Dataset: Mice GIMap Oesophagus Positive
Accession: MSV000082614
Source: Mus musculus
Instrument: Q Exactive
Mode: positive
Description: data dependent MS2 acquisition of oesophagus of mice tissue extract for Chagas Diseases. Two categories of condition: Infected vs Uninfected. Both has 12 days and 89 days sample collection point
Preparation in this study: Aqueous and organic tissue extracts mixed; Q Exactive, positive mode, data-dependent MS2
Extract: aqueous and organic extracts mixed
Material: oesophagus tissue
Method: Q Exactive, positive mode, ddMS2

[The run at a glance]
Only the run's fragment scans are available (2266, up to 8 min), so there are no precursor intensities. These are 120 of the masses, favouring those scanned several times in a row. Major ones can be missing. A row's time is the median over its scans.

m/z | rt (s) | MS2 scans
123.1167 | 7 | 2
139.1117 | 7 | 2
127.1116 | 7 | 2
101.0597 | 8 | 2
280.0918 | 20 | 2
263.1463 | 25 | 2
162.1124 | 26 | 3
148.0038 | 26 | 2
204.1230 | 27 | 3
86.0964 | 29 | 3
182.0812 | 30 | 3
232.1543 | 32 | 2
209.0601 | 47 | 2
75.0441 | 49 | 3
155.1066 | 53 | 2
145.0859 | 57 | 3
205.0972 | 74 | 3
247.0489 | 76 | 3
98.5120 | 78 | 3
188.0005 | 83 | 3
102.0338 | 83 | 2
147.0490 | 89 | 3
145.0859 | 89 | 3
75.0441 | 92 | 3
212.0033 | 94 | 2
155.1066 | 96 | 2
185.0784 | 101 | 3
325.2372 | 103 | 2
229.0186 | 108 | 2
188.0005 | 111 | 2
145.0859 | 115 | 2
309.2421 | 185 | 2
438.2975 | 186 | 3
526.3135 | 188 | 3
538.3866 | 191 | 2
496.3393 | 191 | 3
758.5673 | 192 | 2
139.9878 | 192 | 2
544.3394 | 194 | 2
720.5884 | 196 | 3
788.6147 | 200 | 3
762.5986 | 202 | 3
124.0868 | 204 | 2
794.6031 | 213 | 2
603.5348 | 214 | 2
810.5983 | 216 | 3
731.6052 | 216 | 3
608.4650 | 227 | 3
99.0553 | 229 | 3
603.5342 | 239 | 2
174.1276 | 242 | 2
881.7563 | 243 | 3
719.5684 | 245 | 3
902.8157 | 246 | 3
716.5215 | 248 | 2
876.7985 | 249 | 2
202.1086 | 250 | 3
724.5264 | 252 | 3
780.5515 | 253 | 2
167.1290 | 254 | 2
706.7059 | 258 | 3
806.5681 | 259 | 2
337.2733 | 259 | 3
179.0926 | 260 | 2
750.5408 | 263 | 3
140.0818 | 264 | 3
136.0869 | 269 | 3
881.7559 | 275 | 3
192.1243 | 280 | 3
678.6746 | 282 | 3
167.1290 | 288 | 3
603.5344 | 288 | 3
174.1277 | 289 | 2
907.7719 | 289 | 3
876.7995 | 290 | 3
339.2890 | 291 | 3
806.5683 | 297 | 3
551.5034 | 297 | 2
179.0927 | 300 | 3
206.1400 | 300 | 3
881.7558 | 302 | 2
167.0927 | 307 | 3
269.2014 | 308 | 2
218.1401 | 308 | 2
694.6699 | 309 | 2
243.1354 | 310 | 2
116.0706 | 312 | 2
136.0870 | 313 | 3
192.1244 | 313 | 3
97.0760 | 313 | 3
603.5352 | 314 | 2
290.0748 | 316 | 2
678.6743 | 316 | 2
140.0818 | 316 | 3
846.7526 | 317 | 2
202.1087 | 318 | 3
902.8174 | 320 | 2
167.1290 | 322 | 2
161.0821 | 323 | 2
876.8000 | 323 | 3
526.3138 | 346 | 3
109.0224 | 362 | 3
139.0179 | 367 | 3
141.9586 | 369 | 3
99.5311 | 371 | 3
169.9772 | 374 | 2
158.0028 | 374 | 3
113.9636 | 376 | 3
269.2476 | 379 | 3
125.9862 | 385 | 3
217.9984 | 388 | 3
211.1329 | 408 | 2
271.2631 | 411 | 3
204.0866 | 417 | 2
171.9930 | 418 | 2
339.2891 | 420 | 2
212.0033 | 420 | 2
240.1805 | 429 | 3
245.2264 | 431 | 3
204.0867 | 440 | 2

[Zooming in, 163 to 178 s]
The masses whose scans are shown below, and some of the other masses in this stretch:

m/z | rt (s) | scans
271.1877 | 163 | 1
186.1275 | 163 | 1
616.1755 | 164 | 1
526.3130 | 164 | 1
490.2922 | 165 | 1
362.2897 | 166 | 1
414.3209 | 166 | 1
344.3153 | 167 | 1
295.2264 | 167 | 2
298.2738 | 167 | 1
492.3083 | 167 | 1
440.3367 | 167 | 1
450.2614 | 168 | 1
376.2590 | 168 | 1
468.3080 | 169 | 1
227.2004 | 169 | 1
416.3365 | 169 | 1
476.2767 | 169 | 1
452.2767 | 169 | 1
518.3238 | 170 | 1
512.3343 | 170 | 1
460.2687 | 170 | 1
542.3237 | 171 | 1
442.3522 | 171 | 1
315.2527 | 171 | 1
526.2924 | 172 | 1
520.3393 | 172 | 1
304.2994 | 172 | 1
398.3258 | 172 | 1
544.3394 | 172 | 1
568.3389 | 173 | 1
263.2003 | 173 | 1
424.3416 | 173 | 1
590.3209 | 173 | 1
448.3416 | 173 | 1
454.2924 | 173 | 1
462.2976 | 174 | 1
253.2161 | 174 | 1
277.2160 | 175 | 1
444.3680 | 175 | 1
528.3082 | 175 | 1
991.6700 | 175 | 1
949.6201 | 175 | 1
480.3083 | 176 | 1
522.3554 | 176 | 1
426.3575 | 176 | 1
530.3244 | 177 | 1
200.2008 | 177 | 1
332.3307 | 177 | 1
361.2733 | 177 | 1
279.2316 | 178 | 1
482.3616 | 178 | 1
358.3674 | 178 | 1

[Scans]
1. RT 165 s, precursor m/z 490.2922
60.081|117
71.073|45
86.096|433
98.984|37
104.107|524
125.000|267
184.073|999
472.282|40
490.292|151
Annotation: lysophosphatidylcholine; LPC 16:3; C24H44NO7P; [M+H]+.
Peaks: m/z 60.081 C3H10N+; m/z 86.096 C5H12N+; m/z 104.107 C5H14NO+; m/z 125.000 C2H6O4P+; m/z 184.073 C5H15NO4P+; m/z 490.292 C24H45NO7P+ precursor

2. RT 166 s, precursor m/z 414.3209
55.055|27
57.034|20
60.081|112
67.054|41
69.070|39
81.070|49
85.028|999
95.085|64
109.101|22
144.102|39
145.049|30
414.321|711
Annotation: Level 3: CAR 16:1;O | C23H43NO5 | [M+H]+.
Peaks: m/z 60.081 C3H10N+; m/z 67.054 C5H7+; m/z 81.070 C6H9+; m/z 85.028 C4H5O2+; m/z 95.085 C7H11+; m/z 414.321 C23H44NO5+ precursor

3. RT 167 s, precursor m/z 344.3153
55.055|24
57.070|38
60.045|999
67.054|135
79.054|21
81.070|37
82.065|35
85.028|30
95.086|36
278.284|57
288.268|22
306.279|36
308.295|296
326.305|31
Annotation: C20H42NO3+; most likely C20H41NO3 as [M+H]+. No structure assigned.
Peaks: m/z 60.045 C2H6NO+; m/z 67.054 C5H7+; m/z 278.284 C19H36N+; m/z 308.295 C20H38NO+ (loss of 2 H2O)

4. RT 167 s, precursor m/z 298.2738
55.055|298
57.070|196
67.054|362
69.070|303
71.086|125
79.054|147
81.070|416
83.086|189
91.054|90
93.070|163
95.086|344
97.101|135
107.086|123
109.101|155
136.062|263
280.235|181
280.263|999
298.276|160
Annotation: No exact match. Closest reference: SPB 17:1;O2 ([M+H]+ 286.2741), shifted by +12.0000 (+C). 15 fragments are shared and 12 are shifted. Likely C18H35NO2, observed as [M+H]+. The scaffold is a hypothesis.
Peaks: m/z 55.055 C4H7+; m/z 57.070 C4H9+; m/z 67.054 C5H7+; m/z 69.070 C5H9+; m/z 71.086 C5H11+; m/z 79.054 C6H7+; m/z 81.070 C6H9+; m/z 83.086 C6H11+; m/z 91.054 C7H7+; m/z 93.070 C7H9+; m/z 95.086 C7H11+; m/z 97.101 C7H13+; m/z 107.086 C8H11+; m/z 109.101 C8H13+; m/z 280.263 C18H34NO+ (loss of H2O); m/z 298.276 C18H36NO2+ precursor

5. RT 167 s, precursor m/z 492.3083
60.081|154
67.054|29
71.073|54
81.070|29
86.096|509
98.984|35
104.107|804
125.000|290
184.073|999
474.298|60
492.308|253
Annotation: Fragments are those of a lysophosphatidylcholine. Mass fits LPC 16:2, C24H46NO7P, as [M+H]+.
Peaks: m/z 60.081 C3H10N+; m/z 86.096 C5H12N+; m/z 104.107 C5H14NO+; m/z 125.000 C2H6O4P+; m/z 184.073 C5H15NO4P+; m/z 474.298 C24H45NO6P+ (loss of H2O); m/z 492.308 C24H47NO7P+ precursor

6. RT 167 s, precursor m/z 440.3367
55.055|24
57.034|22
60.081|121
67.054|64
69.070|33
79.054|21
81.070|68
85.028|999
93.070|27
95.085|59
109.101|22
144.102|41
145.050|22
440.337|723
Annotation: Level 3: CAR 18:2;O | C25H45NO5 | [M+H]+.
Peaks: m/z 60.081 C3H10N+; m/z 67.054 C5H7+; m/z 81.070 C6H9+; m/z 85.028 C4H5O2+; m/z 95.085 C7H11+; m/z 144.102 C7H14NO2+; m/z 440.337 C25H46NO5+ precursor

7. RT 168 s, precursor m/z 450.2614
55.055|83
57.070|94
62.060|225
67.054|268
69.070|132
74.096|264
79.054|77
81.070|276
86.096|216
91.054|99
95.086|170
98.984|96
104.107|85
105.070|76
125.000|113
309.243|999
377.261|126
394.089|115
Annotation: Lipid: LPE 16:2 (C21H40NO7P, [M+H]+).
Peaks: m/z 55.055 C4H7+; m/z 57.070 C4H9+; m/z 62.060 C2H8NO+; m/z 67.054 C5H7+; m/z 69.070 C5H9+; m/z 74.096 C4H12N+; m/z 79.054 C6H7+; m/z 81.070 C6H9+; m/z 91.054 C7H7+; m/z 95.086 C7H11+; m/z 98.984 H4O4P+; m/z 105.070 C8H9+; m/z 309.243 C19H33O3+

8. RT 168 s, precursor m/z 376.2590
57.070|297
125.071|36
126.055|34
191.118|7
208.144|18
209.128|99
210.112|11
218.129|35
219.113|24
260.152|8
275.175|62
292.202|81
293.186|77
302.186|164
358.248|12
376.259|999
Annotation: [M+H]+ of C21H33N3O3, probably CC(C)(C)C(=O)Nc1cc(NC(=O)C(C)(C)C)cc(NC(=O)C(C)(C)C)c1.
Possible structures for C21H33N3O3 [M+H]+ (probability): CC(C)(C)C(=O)Nc1cc(NC(=O)C(C)(C)C)cc(NC(=O)C(C)(C)C)c1 75%; none of these 25%
Peaks: m/z 57.070 C4H9+ (piece *C(C)(C)C); m/z 125.071 C6H9N2O+; m/z 126.055 C6H8NO2+; m/z 208.144 C11H18N3O+; m/z 209.128 C11H17N2O2+; m/z 218.129 C12H16N3O+; m/z 219.113 C12H15N2O2+; m/z 275.175 C16H23N2O2+ (piece *c1cc(NC(=O)C(C)(C)C)cc(NC(=O)C(C)(C)C)c1); m/z 292.202 C16H26N3O2+ (piece *Nc1cc(NC(=O)C(C)(C)C)cc(NC(=O)C(C)(C)C)c1); m/z 293.186 C16H25N2O3+ (loss of C5H9N); m/z 302.186 C17H24N3O2+ (loss of C4H10O); m/z 376.259 C21H34N3O3+ precursor

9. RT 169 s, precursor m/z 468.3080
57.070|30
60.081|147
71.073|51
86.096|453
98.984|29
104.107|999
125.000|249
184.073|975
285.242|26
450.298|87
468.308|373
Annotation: Fragments are those of a lysophosphatidylcholine. Mass fits LPC 14:0, C22H46NO7P, as [M+H]+.
Peaks: m/z 60.081 C3H10N+; m/z 86.096 C5H12N+; m/z 104.107 C5H14NO+; m/z 125.000 C2H6O4P+; m/z 184.073 C5H15NO4P+; m/z 450.298 C22H45NO6P+ (loss of H2O); m/z 468.308 C22H47NO7P+ precursor

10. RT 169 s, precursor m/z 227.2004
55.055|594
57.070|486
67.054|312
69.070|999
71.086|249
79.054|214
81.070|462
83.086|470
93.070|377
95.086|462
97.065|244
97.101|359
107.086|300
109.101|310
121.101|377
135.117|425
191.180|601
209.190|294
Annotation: Composition C14H27O2+; not identified further.
Peaks: m/z 55.055 C4H7+; m/z 57.070 C4H9+; m/z 67.054 C5H7+; m/z 69.070 C5H9+; m/z 71.086 C5H11+; m/z 79.054 C6H7+; m/z 81.070 C6H9+; m/z 83.086 C6H11+; m/z 93.070 C7H9+; m/z 95.086 C7H11+; m/z 97.065 C6H9O+; m/z 97.101 C7H13+; m/z 107.086 C8H11+; m/z 109.101 C8H13+; m/z 121.101 C9H13+; m/z 191.180 C14H23+ (loss of 2 H2O); m/z 209.190 C14H25O+ (loss of H2O)

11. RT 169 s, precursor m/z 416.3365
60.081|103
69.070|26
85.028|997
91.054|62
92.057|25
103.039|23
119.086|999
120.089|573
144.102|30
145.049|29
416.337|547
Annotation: acylcarnitine; CAR 16:0;O; C23H45NO5; [M+H]+.
Peaks: m/z 60.081 C3H10N+; m/z 85.028 C4H5O2+; m/z 91.054 C7H7+; m/z 119.086 C9H11+; m/z 416.337 C23H46NO5+ precursor

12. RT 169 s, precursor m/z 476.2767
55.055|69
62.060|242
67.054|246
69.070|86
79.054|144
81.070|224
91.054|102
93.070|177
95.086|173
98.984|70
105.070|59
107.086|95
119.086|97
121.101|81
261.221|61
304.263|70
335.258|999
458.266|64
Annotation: Lipid: LPE 18:3 (C23H42NO7P, [M+H]+).
Peaks: m/z 55.055 C4H7+; m/z 62.060 C2H8NO+; m/z 67.054 C5H7+; m/z 69.070 C5H9+; m/z 79.054 C6H7+; m/z 81.070 C6H9+; m/z 91.054 C7H7+; m/z 93.070 C7H9+; m/z 95.086 C7H11+; m/z 98.984 H4O4P+; m/z 105.070 C8H9+; m/z 107.086 C8H11+; m/z 119.086 C9H11+; m/z 121.101 C9H13+; m/z 261.221 C18H29O+; m/z 304.263 C20H34NO+; m/z 335.258 C21H35O3+; m/z 458.266 C23H41NO6P+ (loss of H2O)

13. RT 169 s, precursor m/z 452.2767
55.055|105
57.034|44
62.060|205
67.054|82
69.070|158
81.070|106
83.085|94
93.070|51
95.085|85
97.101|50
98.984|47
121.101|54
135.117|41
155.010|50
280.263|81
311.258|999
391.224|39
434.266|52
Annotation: Comes out with scan 2, and the two masses fit one molecule, C23H43NO5, as [M+H]+ there and [M+K]+ here. Going by this scan only: LPE 16:1, C21H42NO7P, [M+H]+; lysophosphatidylethanolamine by its class-specific fragments. The chain is known only by its carbons and double bonds.
Peaks: m/z 55.055 C4H7+; m/z 57.034 C3H5O+; m/z 62.060 C2H8NO+; m/z 67.054 C5H7+; m/z 69.070 C5H9+; m/z 81.070 C6H9+; m/z 83.085 C6H11+; m/z 93.070 C7H9+; m/z 95.085 C7H11+; m/z 97.101 C7H13+; m/z 98.984 H4O4P+; m/z 121.101 C9H13+; m/z 135.117 C10H15+; m/z 155.010 C3H8O5P+; m/z 280.263 C18H34NO+; m/z 311.258 C19H35O3+; m/z 434.266 C21H41NO6P+ (loss of H2O)

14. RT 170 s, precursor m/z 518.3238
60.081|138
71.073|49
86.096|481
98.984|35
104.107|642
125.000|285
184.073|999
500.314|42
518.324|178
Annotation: [M+H]+ of LPC 18:3, C26H48NO7P (rule-based lipid annotation).
Peaks: m/z 60.081 C3H10N+; m/z 86.096 C5H12N+; m/z 104.107 C5H14NO+; m/z 125.000 C2H6O4P+; m/z 184.073 C5H15NO4P+; m/z 500.314 C26H47NO6P+ (loss of H2O); m/z 518.324 C26H49NO7P+ precursor

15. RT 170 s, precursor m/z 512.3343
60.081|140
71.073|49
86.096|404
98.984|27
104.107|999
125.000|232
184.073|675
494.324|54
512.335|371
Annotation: Tentatively the lipid LPC 16:0;O (C24H50NO8P, [M+H]+).
Peaks: m/z 60.081 C3H10N+; m/z 86.096 C5H12N+; m/z 104.107 C5H14NO+; m/z 125.000 C2H6O4P+; m/z 184.073 C5H15NO4P+; m/z 494.324 C24H49NO7P+ (loss of H2O); m/z 512.335 C24H51NO8P+ precursor

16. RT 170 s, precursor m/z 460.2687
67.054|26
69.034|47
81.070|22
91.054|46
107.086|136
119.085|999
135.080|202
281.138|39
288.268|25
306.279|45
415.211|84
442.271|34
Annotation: Candidate ion formulas, none certain: C26H38NO6+ 0.79. Under C26H38NO6+: assigned ions: 415.211 C24H31O6+, 135.080 C9H11O+, 119.085 C9H11+, 107.086 C8H11+, 91.054 C7H7+, 69.034 C4H5O+. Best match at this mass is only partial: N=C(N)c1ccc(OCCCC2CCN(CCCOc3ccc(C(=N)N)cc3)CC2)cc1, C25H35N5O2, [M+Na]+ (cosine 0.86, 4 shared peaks).

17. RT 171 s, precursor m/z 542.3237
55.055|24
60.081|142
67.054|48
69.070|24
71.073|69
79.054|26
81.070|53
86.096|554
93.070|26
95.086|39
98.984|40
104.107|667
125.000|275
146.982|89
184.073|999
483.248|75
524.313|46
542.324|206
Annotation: Composition C26H50NNaO7P+; not identified further. Another ion of the same compound would help confirm this.
Peaks: m/z 60.081 C3H10N+; m/z 67.054 C5H7+; m/z 81.070 C6H9+; m/z 86.096 C5H12N+; m/z 104.107 C5H14NO+; m/z 146.982 C2H5NaO4P+; m/z 483.248 C23H41NaO7P+ (loss of C3H9N); m/z 542.324 C26H50NNaO7P+ precursor

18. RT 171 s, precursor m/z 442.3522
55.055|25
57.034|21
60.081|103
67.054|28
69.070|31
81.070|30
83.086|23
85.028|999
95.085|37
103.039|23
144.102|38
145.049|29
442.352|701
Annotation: Level 3: CAR 18:1;O | C25H47NO5 | [M+H]+.
Peaks: m/z 60.081 C3H10N+; m/z 85.028 C4H5O2+; m/z 442.352 C25H48NO5+ precursor

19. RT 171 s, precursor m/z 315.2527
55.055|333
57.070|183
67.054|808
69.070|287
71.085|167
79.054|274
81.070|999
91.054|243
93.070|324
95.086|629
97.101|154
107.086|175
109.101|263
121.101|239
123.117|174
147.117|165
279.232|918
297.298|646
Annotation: C18H35O4+; most likely C18H34O4 as [M+H]+. No structure assigned.
Peaks: m/z 55.055 C4H7+; m/z 57.070 C4H9+; m/z 67.054 C5H7+; m/z 69.070 C5H9+; m/z 71.085 C5H11+; m/z 79.054 C6H7+; m/z 81.070 C6H9+; m/z 91.054 C7H7+; m/z 93.070 C7H9+; m/z 95.086 C7H11+; m/z 97.101 C7H13+; m/z 107.086 C8H11+; m/z 109.101 C8H13+; m/z 121.101 C9H13+; m/z 123.117 C9H15+; m/z 147.117 C11H15+; m/z 279.232 C18H31O2+ (loss of 2 H2O)

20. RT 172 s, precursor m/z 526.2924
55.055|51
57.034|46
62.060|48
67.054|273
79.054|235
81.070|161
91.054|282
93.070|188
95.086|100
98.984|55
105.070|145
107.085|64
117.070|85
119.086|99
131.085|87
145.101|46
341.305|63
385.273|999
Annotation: Fragments are those of a lysophosphatidylethanolamine. Mass fits LPE 22:6, C27H44NO7P, as [M+H]+.
Peaks: m/z 55.055 C4H7+; m/z 57.034 C3H5O+; m/z 62.060 C2H8NO+; m/z 67.054 C5H7+; m/z 79.054 C6H7+; m/z 81.070 C6H9+; m/z 91.054 C7H7+; m/z 93.070 C7H9+; m/z 95.086 C7H11+; m/z 98.984 H4O4P+; m/z 105.070 C8H9+; m/z 107.085 C8H11+; m/z 117.070 C9H9+; m/z 119.086 C9H11+; m/z 131.085 C10H11+; m/z 145.101 C11H13+; m/z 341.305 C21H41O3+; m/z 385.273 C25H37O3+

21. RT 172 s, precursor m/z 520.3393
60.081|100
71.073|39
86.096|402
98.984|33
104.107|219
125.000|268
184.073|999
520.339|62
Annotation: Fragments are those of a lysophosphatidylcholine. Mass fits LPC 18:2, C26H50NO7P, as [M+H]+.
Peaks: m/z 60.081 C3H10N+; m/z 86.096 C5H12N+; m/z 104.107 C5H14NO+; m/z 125.000 C2H6O4P+; m/z 184.073 C5H15NO4P+; m/z 520.339 C26H51NO7P+ precursor

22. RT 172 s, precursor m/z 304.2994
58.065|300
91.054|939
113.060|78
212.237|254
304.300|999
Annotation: Benzododecinium, CCCCCCCCCCCC[N+](C)(C)Cc1ccccc1 or a close isomer (C21H38N, [M]+).
Peaks: m/z 58.065 C3H8N+; m/z 91.054 C7H7+; m/z 212.237 C14H30N+ (loss of C7H8); m/z 304.300 C21H38N+ precursor

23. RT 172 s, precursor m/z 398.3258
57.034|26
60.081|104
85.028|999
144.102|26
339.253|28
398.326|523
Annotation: Level 3: CAR 16:1 | C23H43NO4 | [M+H]+.
Peaks: m/z 60.081 C3H10N+; m/z 85.028 C4H5O2+; m/z 398.326 C23H44NO4+ precursor

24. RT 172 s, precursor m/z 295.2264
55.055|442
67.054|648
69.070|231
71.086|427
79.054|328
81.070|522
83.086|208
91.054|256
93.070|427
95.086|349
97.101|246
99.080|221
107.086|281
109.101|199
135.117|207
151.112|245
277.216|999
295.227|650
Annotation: Composition C18H31O3+; not identified further.
Peaks: m/z 55.055 C4H7+; m/z 67.054 C5H7+; m/z 69.070 C5H9+; m/z 71.086 C5H11+; m/z 79.054 C6H7+; m/z 81.070 C6H9+; m/z 83.086 C6H11+; m/z 91.054 C7H7+; m/z 93.070 C7H9+; m/z 95.086 C7H11+; m/z 97.101 C7H13+; m/z 99.080 C6H11O+; m/z 107.086 C8H11+; m/z 109.101 C8H13+; m/z 135.117 C10H15+; m/z 151.112 C10H15O+; m/z 277.216 C18H29O2+ (loss of H2O); m/z 295.227 C18H31O3+ precursor

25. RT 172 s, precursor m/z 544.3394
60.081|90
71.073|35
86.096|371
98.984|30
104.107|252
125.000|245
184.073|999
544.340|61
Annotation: Tentative composition C26H52NNaO7P+. Another ion of the same compound would help confirm this.
Peaks: m/z 60.081 C3H10N+; m/z 86.096 C5H12N+; m/z 104.107 C5H14NO+; m/z 544.340 C26H52NNaO7P+ precursor

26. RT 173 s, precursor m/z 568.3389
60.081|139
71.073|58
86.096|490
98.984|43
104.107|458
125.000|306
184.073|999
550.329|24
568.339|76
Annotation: Lipid: LPC 22:6 (C30H50NO7P, [M+H]+).
Peaks: m/z 60.081 C3H10N+; m/z 86.096 C5H12N+; m/z 98.984 H4O4P+; m/z 104.107 C5H14NO+; m/z 125.000 C2H6O4P+; m/z 184.073 C5H15NO4P+; m/z 568.339 C30H51NO7P+ precursor

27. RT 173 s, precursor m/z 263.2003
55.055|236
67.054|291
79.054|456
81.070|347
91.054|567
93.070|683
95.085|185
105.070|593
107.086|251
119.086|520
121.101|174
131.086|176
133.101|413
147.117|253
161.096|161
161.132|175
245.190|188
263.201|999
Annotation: Composition C17H27O2+; not identified further.
Peaks: m/z 55.055 C4H7+; m/z 67.054 C5H7+; m/z 79.054 C6H7+; m/z 81.070 C6H9+; m/z 91.054 C7H7+; m/z 93.070 C7H9+; m/z 95.085 C7H11+; m/z 105.070 C8H9+; m/z 107.086 C8H11+; m/z 119.086 C9H11+; m/z 121.101 C9H13+; m/z 131.086 C10H11+; m/z 133.101 C10H13+; m/z 147.117 C11H15+; m/z 161.096 C11H13O+; m/z 161.132 C12H17+; m/z 245.190 C17H25O+ (loss of H2O); m/z 263.201 C17H27O2+ precursor

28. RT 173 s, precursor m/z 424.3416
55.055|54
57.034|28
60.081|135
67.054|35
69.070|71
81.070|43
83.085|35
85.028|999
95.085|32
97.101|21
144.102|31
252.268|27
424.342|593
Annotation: Composition C25H46NO4+; not identified further.
Peaks: m/z 55.055 C4H7+; m/z 60.081 C3H10N+; m/z 69.070 C5H9+; m/z 81.070 C6H9+; m/z 85.028 C4H5O2+; m/z 424.342 C25H46NO4+ precursor

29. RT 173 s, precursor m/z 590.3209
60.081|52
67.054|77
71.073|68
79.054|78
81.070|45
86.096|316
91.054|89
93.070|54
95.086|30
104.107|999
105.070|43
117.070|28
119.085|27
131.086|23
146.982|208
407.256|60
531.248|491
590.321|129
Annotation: Appears at about the same time as scan 26, and the two masses fit one molecule, C30H50NO7P, as [M+H]+ there and [M+Na]+ here. Tentatively the lipid LPC 22:6 (C30H50NO7P, [M+Na]+).
Peaks: m/z 60.081 C3H10N+; m/z 67.054 C5H7+; m/z 79.054 C6H7+; m/z 81.070 C6H9+; m/z 86.096 C5H12N+; m/z 91.054 C7H7+; m/z 93.070 C7H9+; m/z 104.107 C5H14NO+; m/z 105.070 C8H9+; m/z 146.982 C2H5NaO4P+; m/z 531.248 C27H41NaO7P+ (loss of C3H9N); m/z 590.321 C30H50NNaO7P+ precursor

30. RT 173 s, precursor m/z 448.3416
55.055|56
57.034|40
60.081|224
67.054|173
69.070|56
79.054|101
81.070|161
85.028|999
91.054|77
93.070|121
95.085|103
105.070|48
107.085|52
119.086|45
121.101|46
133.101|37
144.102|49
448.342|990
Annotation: [M+H]+ of CAR 20:4, C27H45NO4; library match, given at the level the spectrum supports.
Peaks: m/z 55.055 C4H7+; m/z 57.034 C3H5O+; m/z 60.081 C3H10N+; m/z 67.054 C5H7+; m/z 69.070 C5H9+; m/z 79.054 C6H7+; m/z 81.070 C6H9+; m/z 85.028 C4H5O2+; m/z 91.054 C7H7+; m/z 93.070 C7H9+; m/z 95.085 C7H11+; m/z 105.070 C8H9+; m/z 107.085 C8H11+; m/z 119.086 C9H11+; m/z 121.101 C9H13+; m/z 133.101 C10H13+; m/z 144.102 C7H14NO2+; m/z 448.342 C27H46NO4+ precursor

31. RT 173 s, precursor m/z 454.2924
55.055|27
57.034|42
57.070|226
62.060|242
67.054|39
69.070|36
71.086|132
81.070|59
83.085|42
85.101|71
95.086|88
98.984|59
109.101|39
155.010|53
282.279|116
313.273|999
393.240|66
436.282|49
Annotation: Elutes with scan 11, and the two masses fit one molecule, C23H45NO5, as [M+H]+ there and [M+K]+ here. From this scan alone: Lipid: LPE 16:0 (C21H44NO7P, [M+H]+).
Peaks: m/z 57.034 C3H5O+; m/z 57.070 C4H9+; m/z 62.060 C2H8NO+; m/z 71.086 C5H11+; m/z 81.070 C6H9+; m/z 83.085 C6H11+; m/z 85.101 C6H13+; m/z 95.086 C7H11+; m/z 98.984 H4O4P+; m/z 155.010 C3H8O5P+; m/z 282.279 C18H36NO+; m/z 313.273 C19H37O3+; m/z 393.240 C19H38O6P+ (loss of C2H7NO); m/z 436.282 C21H43NO6P+ (loss of H2O)

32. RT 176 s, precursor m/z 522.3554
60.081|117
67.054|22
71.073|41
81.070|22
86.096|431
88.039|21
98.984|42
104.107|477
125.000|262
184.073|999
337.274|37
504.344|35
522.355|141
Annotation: Fragments are those of a lysophosphatidylcholine. Mass fits LPC 18:1, C26H52NO7P, as [M+H]+.
Peaks: m/z 60.081 C3H10N+; m/z 86.096 C5H12N+; m/z 98.984 H4O4P+; m/z 104.107 C5H14NO+; m/z 125.000 C2H6O4P+; m/z 184.073 C5H15NO4P+; m/z 522.355 C26H53NO7P+ precursor

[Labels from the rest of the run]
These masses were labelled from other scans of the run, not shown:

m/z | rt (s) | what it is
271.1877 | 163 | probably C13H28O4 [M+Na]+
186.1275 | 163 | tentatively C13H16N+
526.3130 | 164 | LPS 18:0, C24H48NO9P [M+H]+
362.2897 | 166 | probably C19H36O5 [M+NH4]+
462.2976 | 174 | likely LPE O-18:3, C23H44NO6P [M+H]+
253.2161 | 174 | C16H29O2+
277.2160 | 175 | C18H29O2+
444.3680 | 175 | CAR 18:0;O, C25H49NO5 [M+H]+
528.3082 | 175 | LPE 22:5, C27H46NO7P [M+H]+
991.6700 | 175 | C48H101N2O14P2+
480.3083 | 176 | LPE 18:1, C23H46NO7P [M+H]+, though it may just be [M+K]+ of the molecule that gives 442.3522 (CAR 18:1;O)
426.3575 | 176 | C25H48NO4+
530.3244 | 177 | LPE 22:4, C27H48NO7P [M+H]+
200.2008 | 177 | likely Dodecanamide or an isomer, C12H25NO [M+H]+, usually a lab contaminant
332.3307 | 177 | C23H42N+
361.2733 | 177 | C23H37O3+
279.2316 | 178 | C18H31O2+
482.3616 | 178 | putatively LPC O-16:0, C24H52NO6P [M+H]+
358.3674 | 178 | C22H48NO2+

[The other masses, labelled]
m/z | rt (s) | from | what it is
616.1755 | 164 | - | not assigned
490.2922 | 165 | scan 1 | LPC 16:3, C24H44NO7P [M+H]+
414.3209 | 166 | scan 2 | CAR 16:1;O, C23H43NO5 [M+H]+
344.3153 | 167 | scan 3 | probably C20H41NO3 [M+H]+
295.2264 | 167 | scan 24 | C18H31O3+
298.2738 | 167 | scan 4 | probably C18H35NO2 [M+H]+
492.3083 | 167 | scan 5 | LPC 16:2, C24H46NO7P [M+H]+
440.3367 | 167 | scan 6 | CAR 18:2;O, C25H45NO5 [M+H]+
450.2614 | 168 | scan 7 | LPE 16:2, C21H40NO7P [M+H]+
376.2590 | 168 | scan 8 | likely CC(C)(C)C(=O)Nc1cc(NC(=O)C(C)(C)C)cc(NC(=O)C(C)(C)C)c1, C21H33N3O3 [M+H]+, usually a lab contaminant
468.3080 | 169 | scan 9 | LPC 14:0, C22H46NO7P [M+H]+
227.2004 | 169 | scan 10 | C14H27O2+
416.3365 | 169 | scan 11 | CAR 16:0;O, C23H45NO5 [M+H]+
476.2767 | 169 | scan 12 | LPE 18:3, C23H42NO7P [M+H]+
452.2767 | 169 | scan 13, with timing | LPE 16:1, C21H42NO7P [M+H]+, though it may just be [M+K]+ of the molecule that gives 414.3209 (CAR 16:1;O)
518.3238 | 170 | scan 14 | LPC 18:3, C26H48NO7P [M+H]+
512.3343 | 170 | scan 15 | tentatively LPC 16:0;O, C24H50NO8P [M+H]+
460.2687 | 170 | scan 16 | not assigned
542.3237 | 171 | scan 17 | probably C26H50NNaO7P+
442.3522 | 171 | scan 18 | CAR 18:1;O, C25H47NO5 [M+H]+
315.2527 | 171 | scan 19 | probably C18H34O4 [M+H]+
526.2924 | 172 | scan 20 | LPE 22:6, C27H44NO7P [M+H]+
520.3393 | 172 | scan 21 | LPC 18:2, C26H50NO7P [M+H]+
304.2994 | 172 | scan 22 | Benzododecinium or an isomer, C21H38N [M]+, usually a lab contaminant
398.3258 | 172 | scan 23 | CAR 16:1, C23H43NO4 [M+H]+
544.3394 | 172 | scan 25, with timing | probably [M+Na]+ of the molecule that gives 522.3554 (LPC 18:1)
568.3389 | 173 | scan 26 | LPC 22:6, C30H50NO7P [M+H]+
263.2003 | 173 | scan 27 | C17H27O2+
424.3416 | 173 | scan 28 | C25H46NO4+
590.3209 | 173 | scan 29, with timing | probably [M+Na]+ of the molecule that gives 568.3389 (LPC 22:6)
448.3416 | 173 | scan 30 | putatively CAR 20:4, C27H45NO4 [M+H]+
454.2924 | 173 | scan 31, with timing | LPE 16:0, C21H44NO7P [M+H]+, though it may just be [M+K]+ of the molecule that gives 416.3365 (CAR 16:0;O)
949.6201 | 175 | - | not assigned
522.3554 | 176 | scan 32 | LPC 18:1, C26H52NO7P [M+H]+

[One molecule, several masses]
- At 173 s, 2 masses probably come from one molecule, LPC 22:6 (C30H50NO7P): 568.3389 [M+H]+ and 590.3209 [M+Na]+.
- At 176 s, 2 masses probably come from one molecule, LPC 18:1 (C26H52NO7P): 522.3554 [M+H]+ and 544.3394 [M+Na]+.